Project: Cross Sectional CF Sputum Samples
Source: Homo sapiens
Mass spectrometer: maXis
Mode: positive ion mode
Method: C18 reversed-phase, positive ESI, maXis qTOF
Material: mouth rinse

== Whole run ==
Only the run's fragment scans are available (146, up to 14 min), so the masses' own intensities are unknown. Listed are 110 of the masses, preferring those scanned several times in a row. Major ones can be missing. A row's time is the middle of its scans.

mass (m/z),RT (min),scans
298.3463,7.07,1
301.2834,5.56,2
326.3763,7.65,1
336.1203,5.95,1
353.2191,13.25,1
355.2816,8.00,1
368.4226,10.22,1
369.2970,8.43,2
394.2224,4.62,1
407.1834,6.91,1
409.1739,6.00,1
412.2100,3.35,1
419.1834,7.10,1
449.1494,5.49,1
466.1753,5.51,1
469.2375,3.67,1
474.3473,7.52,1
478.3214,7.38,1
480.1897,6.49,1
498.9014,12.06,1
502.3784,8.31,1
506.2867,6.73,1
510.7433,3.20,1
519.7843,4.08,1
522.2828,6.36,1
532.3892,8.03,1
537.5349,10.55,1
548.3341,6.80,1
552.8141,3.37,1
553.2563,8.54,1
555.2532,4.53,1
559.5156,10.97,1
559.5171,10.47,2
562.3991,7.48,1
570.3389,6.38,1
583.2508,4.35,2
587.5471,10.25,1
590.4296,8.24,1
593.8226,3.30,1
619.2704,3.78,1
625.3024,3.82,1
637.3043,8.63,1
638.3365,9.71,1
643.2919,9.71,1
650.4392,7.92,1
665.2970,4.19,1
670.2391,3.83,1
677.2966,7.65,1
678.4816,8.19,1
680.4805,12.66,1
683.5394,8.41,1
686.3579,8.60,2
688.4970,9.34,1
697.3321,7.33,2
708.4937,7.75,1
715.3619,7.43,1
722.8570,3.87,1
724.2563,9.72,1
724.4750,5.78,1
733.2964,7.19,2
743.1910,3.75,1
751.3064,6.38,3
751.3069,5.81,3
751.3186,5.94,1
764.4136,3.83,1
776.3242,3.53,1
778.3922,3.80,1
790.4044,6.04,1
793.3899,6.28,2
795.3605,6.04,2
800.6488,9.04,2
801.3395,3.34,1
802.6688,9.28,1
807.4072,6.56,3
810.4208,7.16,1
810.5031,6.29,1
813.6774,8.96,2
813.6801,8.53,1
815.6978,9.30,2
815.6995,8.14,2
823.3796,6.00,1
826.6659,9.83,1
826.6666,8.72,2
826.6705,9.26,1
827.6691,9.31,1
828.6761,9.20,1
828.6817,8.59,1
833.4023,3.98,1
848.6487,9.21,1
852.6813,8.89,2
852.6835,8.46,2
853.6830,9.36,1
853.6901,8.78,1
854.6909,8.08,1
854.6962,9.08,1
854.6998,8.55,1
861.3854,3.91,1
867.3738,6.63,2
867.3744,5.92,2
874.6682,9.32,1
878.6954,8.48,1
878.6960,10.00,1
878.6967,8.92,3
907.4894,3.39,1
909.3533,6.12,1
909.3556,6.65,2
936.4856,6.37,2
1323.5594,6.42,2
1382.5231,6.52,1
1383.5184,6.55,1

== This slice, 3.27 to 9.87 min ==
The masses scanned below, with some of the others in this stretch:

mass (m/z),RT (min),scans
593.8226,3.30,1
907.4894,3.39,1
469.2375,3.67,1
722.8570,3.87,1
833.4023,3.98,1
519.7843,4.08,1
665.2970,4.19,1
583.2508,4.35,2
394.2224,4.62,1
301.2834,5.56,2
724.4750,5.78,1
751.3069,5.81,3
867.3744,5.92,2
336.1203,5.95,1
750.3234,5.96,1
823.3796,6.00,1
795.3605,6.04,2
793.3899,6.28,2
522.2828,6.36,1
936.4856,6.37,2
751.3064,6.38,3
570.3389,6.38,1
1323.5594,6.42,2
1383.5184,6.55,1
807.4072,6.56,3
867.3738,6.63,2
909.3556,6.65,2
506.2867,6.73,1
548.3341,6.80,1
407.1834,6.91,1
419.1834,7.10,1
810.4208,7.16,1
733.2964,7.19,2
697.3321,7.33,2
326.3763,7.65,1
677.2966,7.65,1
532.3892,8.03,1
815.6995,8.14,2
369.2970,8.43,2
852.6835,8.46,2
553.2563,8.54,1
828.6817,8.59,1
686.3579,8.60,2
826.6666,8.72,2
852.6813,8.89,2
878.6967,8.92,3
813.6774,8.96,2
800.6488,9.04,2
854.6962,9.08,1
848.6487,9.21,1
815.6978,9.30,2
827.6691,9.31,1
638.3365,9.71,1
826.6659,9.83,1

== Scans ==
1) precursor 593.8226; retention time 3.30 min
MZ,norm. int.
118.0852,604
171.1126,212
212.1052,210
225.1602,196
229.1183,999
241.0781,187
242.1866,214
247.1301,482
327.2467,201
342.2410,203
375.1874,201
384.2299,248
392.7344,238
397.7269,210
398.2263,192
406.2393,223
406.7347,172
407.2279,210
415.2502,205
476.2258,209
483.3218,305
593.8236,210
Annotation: Low-mass fragments fit 118.0852 C5H12NO2+.

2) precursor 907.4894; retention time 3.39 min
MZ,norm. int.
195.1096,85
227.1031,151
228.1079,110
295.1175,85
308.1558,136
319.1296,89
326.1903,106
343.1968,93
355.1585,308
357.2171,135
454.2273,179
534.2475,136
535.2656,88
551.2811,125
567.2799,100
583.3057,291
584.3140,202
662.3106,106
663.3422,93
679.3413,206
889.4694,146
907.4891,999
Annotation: No annotation.

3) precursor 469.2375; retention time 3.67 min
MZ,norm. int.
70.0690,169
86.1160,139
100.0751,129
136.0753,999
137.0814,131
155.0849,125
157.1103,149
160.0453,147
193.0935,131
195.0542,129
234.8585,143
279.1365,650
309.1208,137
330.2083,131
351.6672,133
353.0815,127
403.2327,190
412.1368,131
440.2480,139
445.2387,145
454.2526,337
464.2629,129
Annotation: Low-mass fragments fit 155.0849 C12H11+.

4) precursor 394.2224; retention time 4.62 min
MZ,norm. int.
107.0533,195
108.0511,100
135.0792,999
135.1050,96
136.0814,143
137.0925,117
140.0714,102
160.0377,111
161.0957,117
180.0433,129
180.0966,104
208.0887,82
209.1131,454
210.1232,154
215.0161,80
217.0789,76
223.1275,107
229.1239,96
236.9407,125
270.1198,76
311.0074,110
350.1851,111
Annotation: Tentative composition C21H32NO6+. This ion alone may not settle the call.

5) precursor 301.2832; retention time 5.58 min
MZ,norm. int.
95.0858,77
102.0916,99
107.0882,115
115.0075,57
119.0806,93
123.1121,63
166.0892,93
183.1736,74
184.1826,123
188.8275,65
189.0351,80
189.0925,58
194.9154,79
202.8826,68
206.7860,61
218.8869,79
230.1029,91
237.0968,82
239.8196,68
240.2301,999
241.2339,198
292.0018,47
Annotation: Tentative composition C17H37N2O2+.

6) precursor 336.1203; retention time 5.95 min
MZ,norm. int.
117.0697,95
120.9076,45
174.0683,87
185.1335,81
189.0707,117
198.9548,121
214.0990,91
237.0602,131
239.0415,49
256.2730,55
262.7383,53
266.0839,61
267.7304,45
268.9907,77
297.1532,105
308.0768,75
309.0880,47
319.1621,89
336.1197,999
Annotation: The ion is C18H19NNaO4+. A better scan would help confirm this.

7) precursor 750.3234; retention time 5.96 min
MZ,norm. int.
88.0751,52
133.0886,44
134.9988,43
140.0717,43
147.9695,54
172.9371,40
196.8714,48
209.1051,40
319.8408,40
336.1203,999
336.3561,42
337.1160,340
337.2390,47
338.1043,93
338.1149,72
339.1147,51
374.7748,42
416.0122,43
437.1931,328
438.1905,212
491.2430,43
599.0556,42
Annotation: Tentative formulas, best first: C40H52N3O7S2+, score 0.24. Low-mass fragments fit 88.0751 C4H10NO+.

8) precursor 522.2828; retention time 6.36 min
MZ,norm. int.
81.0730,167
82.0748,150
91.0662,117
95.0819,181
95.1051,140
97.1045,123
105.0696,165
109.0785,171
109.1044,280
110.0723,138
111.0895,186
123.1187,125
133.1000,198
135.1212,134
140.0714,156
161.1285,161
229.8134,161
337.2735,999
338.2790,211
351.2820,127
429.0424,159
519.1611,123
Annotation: A weak lead: LPS 18:2, C24H44NO9P, [M+H]+.

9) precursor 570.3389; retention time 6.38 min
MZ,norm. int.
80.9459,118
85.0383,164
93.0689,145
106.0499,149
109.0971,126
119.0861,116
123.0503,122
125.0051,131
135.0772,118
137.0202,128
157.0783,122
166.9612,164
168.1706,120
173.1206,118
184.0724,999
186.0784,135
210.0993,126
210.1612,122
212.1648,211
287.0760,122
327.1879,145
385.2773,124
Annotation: Low-mass fragments fit 119.0861 C9H11+, 106.0499 C3H8NO3+.

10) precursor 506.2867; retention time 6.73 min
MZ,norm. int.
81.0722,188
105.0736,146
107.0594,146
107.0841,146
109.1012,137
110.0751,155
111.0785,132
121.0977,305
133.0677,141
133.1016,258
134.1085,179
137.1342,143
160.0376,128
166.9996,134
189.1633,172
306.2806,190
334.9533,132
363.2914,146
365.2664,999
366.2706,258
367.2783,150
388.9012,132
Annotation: Tentative composition C24H45NO8P+.

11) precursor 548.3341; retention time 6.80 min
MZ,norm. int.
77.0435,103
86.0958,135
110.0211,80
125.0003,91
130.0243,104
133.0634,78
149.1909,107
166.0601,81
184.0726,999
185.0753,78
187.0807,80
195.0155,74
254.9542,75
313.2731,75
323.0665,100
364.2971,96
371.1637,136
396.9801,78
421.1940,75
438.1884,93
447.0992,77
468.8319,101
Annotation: Tentative composition C27H51NO8P+. Class: Glycerophospholipids.
Peaks:
  86.0958: C5H12N+
  125.0003: C2H6O4P+
  184.0726: C5H15NO4P+
  313.2731: C19H37O3+
  364.2971: C19H43NO3P+ (loss of C8H8O5)

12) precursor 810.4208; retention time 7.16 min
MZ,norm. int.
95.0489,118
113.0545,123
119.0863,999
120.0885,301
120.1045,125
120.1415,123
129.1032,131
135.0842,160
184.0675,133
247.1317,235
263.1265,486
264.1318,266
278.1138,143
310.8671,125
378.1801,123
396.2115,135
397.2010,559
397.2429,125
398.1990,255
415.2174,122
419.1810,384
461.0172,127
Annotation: Low-mass fragments fit 129.1032 C6H13N2O+, 119.0863 C9H11+.

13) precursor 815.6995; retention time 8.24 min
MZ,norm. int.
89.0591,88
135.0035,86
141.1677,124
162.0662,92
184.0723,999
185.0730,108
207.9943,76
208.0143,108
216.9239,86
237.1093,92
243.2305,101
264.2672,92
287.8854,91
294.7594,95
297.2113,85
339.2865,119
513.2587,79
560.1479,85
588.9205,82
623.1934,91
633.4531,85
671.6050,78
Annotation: sphingomyelin; SM 42:1;O2; C47H95N2O6P; [M+H]+.
Peaks:
  184.0723: C5H15NO4P+
  243.2305: C15H31O2+
  264.2672: C18H34N+

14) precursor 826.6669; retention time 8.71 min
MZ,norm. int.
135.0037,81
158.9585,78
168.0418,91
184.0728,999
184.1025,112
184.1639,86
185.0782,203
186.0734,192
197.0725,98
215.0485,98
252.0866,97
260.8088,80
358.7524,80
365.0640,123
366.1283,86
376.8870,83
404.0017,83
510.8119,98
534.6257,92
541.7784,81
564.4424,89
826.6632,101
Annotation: Level 3: PC O-40:3 | C48H92NO7P | [M+H]+.
Peaks:
  168.0418: C4H11NO4P+
  184.0728: C5H15NO4P+
  564.4424: C30H63NO6P+
  826.6632: C48H93NO7P+ (precursor)

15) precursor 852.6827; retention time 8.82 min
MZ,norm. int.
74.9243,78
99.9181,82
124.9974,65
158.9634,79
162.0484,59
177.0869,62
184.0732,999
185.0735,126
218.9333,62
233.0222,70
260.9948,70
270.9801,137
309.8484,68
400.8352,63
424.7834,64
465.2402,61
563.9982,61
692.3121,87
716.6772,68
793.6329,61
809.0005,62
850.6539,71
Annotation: Level 3: PC O-42:4 | C50H94NO7P | [M+H]+.
Peaks:
  184.0732: C5H15NO4P+

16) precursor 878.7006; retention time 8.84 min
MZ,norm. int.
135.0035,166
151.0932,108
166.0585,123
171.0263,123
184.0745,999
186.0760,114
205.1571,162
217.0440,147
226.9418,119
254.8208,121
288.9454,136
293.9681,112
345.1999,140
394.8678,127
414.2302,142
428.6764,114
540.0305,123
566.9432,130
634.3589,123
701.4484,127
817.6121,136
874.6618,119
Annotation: [M+H]+ of PC O-44:5, C52H96NO7P (rule-based lipid annotation).
Peaks:
  186.0760: C8H12NO4+

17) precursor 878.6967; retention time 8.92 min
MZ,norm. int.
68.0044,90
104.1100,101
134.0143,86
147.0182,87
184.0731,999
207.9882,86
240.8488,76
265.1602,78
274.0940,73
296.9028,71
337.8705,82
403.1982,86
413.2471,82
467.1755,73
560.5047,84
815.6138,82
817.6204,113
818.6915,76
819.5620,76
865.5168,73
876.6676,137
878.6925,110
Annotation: Level 3: PC O-44:5 | C52H96NO7P | [M+H]+. Sum composition; the individual chains are not resolved.
Peaks:
  184.0731: C5H15NO4P+
  265.1602: C19H21O+
  560.5047: C36H66NO3+
  878.6925: C52H97NO7P+ (precursor)

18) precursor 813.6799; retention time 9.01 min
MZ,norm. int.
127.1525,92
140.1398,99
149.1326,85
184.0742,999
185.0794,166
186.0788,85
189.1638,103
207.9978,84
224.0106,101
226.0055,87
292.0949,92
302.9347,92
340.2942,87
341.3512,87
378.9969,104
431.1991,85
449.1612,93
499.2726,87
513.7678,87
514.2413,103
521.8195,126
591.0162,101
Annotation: Lipid: SM 42:2;O2 (C47H93N2O6P, [M+H]+).
Peaks:
  149.1326: C11H17+
  184.0742: C5H15NO4P+
  189.1638: C14H21+
  341.3512: C21H45N2O+

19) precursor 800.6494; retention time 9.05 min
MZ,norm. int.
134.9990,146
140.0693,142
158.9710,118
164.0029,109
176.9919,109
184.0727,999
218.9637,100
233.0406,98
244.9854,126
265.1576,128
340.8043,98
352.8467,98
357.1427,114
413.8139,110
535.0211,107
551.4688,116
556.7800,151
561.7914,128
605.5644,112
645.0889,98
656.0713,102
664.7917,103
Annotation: [M+H]+ of PC O-38:2, C46H90NO7P (rule-based lipid annotation).
Peaks:
  158.9710: C4H2NO4P+•
  184.0727: C5H15NO4P+

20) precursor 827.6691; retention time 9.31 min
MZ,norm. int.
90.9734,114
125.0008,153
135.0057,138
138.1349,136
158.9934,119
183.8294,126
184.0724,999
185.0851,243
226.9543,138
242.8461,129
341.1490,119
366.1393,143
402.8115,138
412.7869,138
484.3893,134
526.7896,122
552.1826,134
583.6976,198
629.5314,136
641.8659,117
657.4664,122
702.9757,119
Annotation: Tentative composition C47H92N2O7P+. A better scan would help confirm this.

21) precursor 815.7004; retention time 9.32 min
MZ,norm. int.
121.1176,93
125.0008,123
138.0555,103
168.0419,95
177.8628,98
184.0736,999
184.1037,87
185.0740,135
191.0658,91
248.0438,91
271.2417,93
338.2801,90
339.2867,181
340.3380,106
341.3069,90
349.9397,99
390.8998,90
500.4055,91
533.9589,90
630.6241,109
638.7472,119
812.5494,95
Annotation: [M+H]+ of SM 42:1;O2, C47H95N2O6P (rule-based lipid annotation).
Peaks:
  125.0008: C2H6O4P+
  138.0555: C7H8NO2+
  168.0419: C4H11NO4P+
  184.0736: C5H15NO4P+
  271.2417: C20H31+
  338.2801: C17H41NO3P+

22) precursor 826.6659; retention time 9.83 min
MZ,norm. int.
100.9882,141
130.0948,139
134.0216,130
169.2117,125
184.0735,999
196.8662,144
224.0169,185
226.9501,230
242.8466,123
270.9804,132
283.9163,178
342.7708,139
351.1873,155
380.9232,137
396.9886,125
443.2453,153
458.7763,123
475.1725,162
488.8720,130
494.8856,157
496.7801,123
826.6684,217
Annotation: ether phosphatidylcholine; PC O-40:3; C48H92NO7P; [M+H]+.
Peaks:
  184.0735: C5H15NO4P+
  826.6684: C48H93NO7P+ (precursor)

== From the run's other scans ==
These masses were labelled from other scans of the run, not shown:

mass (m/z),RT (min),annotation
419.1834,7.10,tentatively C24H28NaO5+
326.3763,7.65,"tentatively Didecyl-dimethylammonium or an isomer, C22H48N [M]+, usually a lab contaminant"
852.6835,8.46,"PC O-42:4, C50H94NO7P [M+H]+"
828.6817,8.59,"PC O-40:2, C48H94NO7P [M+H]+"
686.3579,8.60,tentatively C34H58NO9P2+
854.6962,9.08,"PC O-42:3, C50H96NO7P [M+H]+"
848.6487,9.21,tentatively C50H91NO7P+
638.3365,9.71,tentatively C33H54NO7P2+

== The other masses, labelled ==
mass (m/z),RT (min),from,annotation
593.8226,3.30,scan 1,not assigned
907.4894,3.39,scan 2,not assigned
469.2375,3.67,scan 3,not assigned
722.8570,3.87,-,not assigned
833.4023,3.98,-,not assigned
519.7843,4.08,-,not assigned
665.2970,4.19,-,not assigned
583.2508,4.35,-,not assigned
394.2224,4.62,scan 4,tentatively C21H32NO6+
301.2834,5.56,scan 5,tentatively C17H37N2O2+
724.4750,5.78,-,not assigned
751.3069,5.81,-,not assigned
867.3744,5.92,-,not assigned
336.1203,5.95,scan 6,probably C18H19NNaO4+
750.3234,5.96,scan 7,not assigned
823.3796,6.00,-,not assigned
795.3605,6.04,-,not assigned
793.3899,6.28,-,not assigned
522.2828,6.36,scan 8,"tentatively LPS 18:2, C24H44NO9P [M+H]+"
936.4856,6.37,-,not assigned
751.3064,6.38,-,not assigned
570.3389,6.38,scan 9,not assigned
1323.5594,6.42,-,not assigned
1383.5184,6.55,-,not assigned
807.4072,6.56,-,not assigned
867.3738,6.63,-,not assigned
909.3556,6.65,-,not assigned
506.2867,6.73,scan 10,tentatively C24H45NO8P+
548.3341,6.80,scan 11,tentatively C27H51NO8P+
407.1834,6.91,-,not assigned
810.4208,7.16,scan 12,not assigned
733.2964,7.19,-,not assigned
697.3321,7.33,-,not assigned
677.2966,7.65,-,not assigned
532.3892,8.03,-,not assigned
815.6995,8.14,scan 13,"SM 42:1;O2, C47H95N2O6P [M+H]+"
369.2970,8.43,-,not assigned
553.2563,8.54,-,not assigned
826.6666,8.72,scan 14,"PC O-40:3, C48H92NO7P [M+H]+"
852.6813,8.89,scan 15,"PC O-42:4, C50H94NO7P [M+H]+"
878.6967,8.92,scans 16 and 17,"PC O-44:5, C52H96NO7P [M+H]+"
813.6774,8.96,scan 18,"SM 42:2;O2, C47H93N2O6P [M+H]+"
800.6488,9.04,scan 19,"PC O-38:2, C46H90NO7P [M+H]+"
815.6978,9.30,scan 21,"SM 42:1;O2, C47H95N2O6P [M+H]+"
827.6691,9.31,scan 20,tentatively C47H92N2O7P+
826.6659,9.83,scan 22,"PC O-40:3, C48H92NO7P [M+H]+"